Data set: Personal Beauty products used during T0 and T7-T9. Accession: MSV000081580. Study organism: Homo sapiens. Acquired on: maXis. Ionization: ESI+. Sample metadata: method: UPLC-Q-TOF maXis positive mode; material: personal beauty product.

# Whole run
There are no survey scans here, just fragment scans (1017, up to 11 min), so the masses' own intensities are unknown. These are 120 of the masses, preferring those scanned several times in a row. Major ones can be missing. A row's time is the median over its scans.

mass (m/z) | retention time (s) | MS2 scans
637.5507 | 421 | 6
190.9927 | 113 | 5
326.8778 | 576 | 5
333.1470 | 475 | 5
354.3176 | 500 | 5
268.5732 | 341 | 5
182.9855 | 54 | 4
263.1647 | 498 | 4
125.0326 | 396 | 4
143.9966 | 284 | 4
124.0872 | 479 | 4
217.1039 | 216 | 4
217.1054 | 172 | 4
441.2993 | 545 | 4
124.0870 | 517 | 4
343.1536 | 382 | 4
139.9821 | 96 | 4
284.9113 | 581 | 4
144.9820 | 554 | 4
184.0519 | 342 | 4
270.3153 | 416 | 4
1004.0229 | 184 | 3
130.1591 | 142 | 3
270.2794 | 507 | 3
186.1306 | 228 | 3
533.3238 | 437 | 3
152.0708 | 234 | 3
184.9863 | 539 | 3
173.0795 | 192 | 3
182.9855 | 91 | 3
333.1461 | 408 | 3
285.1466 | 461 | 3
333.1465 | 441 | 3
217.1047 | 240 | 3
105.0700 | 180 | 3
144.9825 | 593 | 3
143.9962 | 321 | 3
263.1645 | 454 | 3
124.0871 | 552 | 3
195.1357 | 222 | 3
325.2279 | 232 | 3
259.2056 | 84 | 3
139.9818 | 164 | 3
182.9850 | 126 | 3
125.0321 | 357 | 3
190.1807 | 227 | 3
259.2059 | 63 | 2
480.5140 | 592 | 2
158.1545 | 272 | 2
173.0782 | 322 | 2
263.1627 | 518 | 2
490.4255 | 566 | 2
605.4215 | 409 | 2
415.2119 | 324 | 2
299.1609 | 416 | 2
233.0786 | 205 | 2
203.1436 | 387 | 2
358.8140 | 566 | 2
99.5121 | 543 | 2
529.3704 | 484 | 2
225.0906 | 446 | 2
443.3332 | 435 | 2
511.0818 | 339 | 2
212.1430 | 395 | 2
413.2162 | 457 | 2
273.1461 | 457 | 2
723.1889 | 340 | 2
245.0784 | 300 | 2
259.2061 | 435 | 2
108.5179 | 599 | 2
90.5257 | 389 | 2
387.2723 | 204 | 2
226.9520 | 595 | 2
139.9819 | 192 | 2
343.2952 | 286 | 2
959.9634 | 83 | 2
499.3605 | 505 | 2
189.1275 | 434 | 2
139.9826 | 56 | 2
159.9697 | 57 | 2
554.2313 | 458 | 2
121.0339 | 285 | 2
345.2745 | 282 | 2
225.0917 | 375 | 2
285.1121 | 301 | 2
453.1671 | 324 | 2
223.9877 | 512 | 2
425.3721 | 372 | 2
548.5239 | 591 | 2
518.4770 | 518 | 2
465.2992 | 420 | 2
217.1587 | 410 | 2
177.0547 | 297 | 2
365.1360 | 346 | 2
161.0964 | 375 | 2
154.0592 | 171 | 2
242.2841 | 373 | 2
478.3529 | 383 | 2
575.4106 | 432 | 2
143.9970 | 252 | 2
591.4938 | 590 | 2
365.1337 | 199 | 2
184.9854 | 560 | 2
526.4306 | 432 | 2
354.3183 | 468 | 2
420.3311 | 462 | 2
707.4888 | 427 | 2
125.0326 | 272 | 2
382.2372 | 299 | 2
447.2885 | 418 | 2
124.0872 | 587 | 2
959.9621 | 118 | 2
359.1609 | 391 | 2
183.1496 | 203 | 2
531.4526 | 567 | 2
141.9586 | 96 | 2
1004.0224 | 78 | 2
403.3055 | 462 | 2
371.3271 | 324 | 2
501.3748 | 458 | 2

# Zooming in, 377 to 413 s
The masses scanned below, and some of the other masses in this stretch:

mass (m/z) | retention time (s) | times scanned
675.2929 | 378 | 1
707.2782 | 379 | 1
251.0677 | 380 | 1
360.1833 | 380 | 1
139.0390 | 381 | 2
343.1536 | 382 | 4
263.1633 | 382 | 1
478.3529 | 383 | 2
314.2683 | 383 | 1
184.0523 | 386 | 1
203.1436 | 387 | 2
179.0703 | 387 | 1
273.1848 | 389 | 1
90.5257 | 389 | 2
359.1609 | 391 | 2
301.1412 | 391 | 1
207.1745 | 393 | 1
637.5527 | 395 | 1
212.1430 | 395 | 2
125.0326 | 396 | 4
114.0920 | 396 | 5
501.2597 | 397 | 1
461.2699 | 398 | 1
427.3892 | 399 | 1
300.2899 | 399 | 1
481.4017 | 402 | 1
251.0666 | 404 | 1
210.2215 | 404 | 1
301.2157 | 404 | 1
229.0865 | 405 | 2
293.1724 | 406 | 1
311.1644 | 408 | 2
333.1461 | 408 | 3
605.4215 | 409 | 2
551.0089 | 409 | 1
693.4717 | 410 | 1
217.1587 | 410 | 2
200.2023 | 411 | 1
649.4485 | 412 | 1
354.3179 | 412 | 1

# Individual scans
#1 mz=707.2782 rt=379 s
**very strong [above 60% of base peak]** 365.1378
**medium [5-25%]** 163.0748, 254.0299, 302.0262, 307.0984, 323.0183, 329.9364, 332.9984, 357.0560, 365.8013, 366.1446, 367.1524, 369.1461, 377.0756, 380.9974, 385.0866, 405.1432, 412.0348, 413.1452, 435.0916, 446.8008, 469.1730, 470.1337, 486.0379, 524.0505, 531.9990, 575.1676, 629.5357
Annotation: Tentatively Di(propylene glycol) dibenzoate, CC(COCC(C)OC(=O)c1ccccc1)OC(=O)c1ccccc1 (C20H22O5, [2M+Na]+). This ion alone may not settle the call. Estimated probability 0.56.
Annotated peaks:
  163.0748: C10H11O2+
  377.0756: C23H14NaO4+
  405.1432: C26H22NaO3+
  413.1452: C19H25O10+
  469.1730: C31H26NaO3+
  575.1676: C33H28NaO8+

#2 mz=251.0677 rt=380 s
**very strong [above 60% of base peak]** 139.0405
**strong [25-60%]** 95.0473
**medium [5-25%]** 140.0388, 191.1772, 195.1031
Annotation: Best ion formula, uncertain: C14H12NaO3+. This ion alone may not settle the call. Some main peaks are unassigned, so the spectrum may be mixed.

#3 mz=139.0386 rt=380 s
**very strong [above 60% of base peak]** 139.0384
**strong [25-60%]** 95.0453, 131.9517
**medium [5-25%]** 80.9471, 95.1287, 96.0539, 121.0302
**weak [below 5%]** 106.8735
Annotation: Likely formula C7H6O3 ([M+H]+, ion C7H7O3+).

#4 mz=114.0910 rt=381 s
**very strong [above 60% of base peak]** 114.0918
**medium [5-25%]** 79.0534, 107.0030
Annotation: Best ion formula, uncertain: C6H12NO+. This scan alone may not settle the call. Estimated probability 0.88.
Annotated peaks:
  79.0534: C6H7+
  114.0918: C6H12NO+ precursor

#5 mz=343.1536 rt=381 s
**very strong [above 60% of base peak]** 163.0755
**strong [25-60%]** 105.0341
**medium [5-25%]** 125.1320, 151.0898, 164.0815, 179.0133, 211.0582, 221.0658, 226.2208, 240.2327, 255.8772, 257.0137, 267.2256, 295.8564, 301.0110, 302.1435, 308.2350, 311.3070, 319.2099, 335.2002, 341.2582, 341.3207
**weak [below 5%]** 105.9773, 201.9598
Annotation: Elutes with scan 1, and the two masses fit one molecule, C20H22O5, as [2M+Na]+ there and [M+H]+ here. Tentatively Di(propylene glycol) dibenzoate, CC(COCC(C)OC(=O)c1ccccc1)OC(=O)c1ccccc1 (C20H22O5, [M+H]+). Some main peaks are unassigned, so the spectrum may be mixed.

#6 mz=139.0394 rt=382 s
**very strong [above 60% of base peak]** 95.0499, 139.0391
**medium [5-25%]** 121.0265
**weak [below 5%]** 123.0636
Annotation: The ion is C7H7O3+. Estimated probability 0.99.
Annotated peaks:
  95.0499: C6H7O+
  139.0391: C7H7O3+ precursor
Ranked candidates for C7H6O3 [M+H]+:
  4-Hydroxybenzoic acid, O=C(O)c1ccc(O)cc1: 13%
  3-hydroxybenzoic acid, O=C(O)c1cccc(O)c1: 6%
  1,3-dioxaspiro[3.5]nona-6,7-dien-2-one, O=C1OC2(CC=C=CC2)O1: 3%
  not listed: 78%

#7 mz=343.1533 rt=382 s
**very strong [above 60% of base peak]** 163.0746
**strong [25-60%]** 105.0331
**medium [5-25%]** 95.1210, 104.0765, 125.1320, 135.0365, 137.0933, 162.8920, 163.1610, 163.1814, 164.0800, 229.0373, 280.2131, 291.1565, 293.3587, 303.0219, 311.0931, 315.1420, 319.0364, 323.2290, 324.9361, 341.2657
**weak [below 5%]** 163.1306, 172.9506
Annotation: Elutes with scan 1, and together they fit one molecule, C20H22O5, as [2M+Na]+ there and [M+H]+ here. Likely Di(propylene glycol) dibenzoate, CC(COCC(C)OC(=O)c1ccccc1)OC(=O)c1ccccc1 (C20H22O5, [M+H]+).

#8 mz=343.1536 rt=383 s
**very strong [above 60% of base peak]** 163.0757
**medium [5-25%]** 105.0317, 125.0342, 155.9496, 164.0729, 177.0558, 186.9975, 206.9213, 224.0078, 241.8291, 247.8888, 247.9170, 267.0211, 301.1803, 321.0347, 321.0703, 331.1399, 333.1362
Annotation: Appears at about the same time as scan 1, and together they fit one molecule, C20H22O5, as [2M+Na]+ there and [M+H]+ here. Tentatively Di(propylene glycol) dibenzoate, CC(COCC(C)OC(=O)c1ccccc1)OC(=O)c1ccccc1 (C20H22O5, [M+H]+). Some main peaks are unassigned, so the spectrum may be mixed.

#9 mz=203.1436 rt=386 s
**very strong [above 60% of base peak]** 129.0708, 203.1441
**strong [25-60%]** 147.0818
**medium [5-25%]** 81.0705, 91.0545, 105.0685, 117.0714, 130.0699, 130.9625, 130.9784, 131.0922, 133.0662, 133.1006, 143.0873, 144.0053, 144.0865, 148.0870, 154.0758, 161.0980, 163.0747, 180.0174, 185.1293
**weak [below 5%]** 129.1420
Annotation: Likely formula C14H18O ([M+H]+, ion C14H19O+).

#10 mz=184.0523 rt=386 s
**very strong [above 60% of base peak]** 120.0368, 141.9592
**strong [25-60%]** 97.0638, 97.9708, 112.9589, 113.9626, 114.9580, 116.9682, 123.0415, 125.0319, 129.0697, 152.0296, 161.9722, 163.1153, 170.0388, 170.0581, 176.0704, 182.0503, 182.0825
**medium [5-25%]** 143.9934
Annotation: Precursor loses CH2O2 + H2O to 120.0368.

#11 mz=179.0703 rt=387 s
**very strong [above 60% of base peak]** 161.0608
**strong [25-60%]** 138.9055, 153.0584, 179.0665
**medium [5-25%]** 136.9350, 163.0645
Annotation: Likely formula C10H10O3 ([M+H]+, ion C10H11O3+).

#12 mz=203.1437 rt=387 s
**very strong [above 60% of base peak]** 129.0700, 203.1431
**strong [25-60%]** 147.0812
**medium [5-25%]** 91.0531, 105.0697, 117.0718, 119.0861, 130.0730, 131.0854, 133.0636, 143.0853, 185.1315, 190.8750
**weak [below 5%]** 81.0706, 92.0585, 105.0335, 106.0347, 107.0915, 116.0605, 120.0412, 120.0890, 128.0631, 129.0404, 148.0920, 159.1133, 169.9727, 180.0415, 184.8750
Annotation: The ion is C14H19O+. Estimated probability 0.99.
Annotated peaks:
  81.0706: C6H9+
  91.0531: C7H7+
  105.0335: C7H5O+
  105.0697: C8H9+
  119.0861: C9H11+
  129.0700: C10H9+
  131.0854: C10H11+
  133.0636: C9H9O+
  143.0853: C11H11+
  147.0812: C10H11O+
  185.1315: C14H17+
  203.1431: C14H19O+ precursor

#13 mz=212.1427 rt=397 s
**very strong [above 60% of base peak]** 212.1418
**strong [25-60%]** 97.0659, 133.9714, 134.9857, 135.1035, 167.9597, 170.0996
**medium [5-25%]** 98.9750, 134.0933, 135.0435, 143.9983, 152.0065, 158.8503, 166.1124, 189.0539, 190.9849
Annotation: Best ion formula, uncertain: C15H18N+. This scan alone may not settle the call. Some main peaks are unassigned, so the spectrum may be mixed.

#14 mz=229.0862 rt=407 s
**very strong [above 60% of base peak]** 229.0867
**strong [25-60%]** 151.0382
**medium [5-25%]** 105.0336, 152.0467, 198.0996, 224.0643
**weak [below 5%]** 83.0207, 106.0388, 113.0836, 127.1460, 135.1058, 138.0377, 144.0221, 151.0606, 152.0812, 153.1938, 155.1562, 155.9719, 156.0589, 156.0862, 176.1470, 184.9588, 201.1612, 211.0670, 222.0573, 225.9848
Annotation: Likely formula C14H12O3 ([M+H]+, ion C14H13O3+). Estimated probability 0.97.
Annotated peaks:
  105.0336: C7H5O+
  151.0382: C8H7O3+
  229.0867: C14H13O3+ precursor
Ranked candidates for C14H12O3 [M+H]+:
  oxybenzone, COc1ccc(C(=O)c2ccccc2)c(O)c1: 32%
  (2-hydroxy-5-methoxyphenyl)-phenylmethanone, COc1ccc(O)c(C(=O)c2ccccc2)c1: 6%
  (4-hydroxy-3-methoxyphenyl)-phenylmethanone, COc1cc(C(=O)c2ccccc2)ccc1O: 3%
  not listed: 59%

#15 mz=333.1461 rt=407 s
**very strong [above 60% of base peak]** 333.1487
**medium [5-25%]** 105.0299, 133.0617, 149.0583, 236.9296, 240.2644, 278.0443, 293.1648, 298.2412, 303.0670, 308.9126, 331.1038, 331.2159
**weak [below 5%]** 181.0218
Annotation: The ion is C20H22NaO3+. This ion alone may not settle the call.

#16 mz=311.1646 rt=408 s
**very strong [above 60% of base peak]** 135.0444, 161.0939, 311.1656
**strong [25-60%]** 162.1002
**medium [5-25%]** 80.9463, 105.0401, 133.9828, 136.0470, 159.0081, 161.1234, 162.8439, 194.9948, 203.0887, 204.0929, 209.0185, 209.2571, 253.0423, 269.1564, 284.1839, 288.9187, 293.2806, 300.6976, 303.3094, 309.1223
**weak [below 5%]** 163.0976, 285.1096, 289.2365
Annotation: Tentatively Avobenzone, COc1ccc(C(=O)CC(=O)c2ccc(C(C)(C)C)cc2)cc1 (C20H22O3, [M+H]+). Some main peaks are unassigned, so the spectrum may be mixed.

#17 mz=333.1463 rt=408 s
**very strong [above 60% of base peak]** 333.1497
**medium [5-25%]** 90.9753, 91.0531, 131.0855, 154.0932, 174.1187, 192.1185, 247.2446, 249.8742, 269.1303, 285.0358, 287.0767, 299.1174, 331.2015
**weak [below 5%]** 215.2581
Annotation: Precursor loses CH2O2 + H2O to 269.1303.

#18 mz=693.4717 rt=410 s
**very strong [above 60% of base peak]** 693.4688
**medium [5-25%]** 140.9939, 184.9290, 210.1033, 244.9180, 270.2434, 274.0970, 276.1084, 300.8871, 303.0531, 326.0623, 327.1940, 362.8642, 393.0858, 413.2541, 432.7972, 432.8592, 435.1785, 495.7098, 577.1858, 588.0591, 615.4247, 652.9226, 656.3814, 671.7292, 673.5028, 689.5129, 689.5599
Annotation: Best ion formula, uncertain: C34H70NaO12+. This ion alone may not settle the call.

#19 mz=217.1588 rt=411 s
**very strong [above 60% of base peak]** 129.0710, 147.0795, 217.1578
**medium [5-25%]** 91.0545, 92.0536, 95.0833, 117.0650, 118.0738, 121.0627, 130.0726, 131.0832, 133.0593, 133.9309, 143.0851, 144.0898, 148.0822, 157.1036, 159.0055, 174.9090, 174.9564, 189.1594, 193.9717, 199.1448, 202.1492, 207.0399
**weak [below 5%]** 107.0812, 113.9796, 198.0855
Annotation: Likely formula C15H20O ([M+H]+, ion C15H21O+). Estimated probability 0.90.
Annotated peaks:
  91.0545: C7H7+
  129.0710: C10H9+
  143.0851: C11H11+
  147.0795: C10H11O+
  217.1578: C15H21O+ precursor
Ranked candidates for C15H20O [M+H]+:
  alpha-hexylcinnamaldehyde, CCCCCCC(C=O)=Cc1ccccc1: 34%
  pentadec-8-en-11,13-diyn-2-one, CC#CC#CCC=CCCCCCC(C)=O: 4%
  not listed: 62%

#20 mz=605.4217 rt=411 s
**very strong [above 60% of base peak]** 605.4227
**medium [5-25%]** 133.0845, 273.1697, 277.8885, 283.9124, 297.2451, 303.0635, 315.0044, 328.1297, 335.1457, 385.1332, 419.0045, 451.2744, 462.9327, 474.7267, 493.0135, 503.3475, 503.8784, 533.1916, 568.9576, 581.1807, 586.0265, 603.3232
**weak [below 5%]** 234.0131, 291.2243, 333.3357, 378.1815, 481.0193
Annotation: The ion is C30H62NaO10+. This ion alone may not settle the call.

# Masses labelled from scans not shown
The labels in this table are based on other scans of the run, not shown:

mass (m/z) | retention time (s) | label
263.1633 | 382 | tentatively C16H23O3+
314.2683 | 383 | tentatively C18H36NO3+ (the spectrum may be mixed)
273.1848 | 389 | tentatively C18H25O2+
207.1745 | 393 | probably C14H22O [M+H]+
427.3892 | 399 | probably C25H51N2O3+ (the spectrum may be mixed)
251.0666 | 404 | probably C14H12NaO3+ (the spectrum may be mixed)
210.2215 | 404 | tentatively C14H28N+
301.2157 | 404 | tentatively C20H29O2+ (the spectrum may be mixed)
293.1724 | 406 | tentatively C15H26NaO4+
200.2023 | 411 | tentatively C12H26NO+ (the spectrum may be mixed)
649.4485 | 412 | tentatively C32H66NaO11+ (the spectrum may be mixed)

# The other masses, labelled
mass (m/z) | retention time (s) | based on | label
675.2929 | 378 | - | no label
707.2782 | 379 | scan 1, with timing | probably [2M+Na]+ of the molecule that gives 343.1536 (likely Di(propylene glycol) dibenzoate), usually a lab contaminant
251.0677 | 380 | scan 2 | tentatively C14H12NaO3+ (the spectrum may be mixed)
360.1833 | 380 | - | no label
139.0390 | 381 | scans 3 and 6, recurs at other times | probably C7H6O3 [M+H]+ (perhaps background, or a peak's tail)
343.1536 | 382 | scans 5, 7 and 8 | likely Di(propylene glycol) dibenzoate, C20H22O5 [M+H]+, usually a lab contaminant
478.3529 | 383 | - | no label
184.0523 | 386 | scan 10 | no label
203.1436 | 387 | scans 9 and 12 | probably C14H18O [M+H]+
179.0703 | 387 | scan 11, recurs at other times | probably C10H10O3 [M+H]+ (perhaps background, or a peak's tail)
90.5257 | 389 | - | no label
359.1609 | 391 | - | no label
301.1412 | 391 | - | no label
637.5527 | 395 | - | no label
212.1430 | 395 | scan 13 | tentatively C15H18N+ (the spectrum may be mixed)
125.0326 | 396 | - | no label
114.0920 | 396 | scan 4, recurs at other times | tentatively C6H12NO+ (perhaps background, or a peak's tail)
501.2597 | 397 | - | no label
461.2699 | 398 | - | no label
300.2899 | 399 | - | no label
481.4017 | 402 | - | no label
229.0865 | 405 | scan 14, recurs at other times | probably C14H12O3 [M+H]+ (perhaps background, or a peak's tail)
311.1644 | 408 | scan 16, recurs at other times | tentatively Avobenzone, C20H22O3 [M+H]+ (the spectrum may be mixed) (perhaps background, or a peak's tail)
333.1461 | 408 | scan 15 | probably C20H22NaO3+
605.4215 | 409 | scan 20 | probably C30H62NaO10+
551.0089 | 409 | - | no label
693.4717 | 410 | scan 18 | tentatively C34H70NaO12+
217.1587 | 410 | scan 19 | probably C15H20O [M+H]+
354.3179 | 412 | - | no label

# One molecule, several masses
- At 382 s, 2 masses probably come from one molecule, likely Di(propylene glycol) dibenzoate (C20H22O5), usually a lab contaminant: 343.1536 [M+H]+ and 707.2782 [2M+Na]+.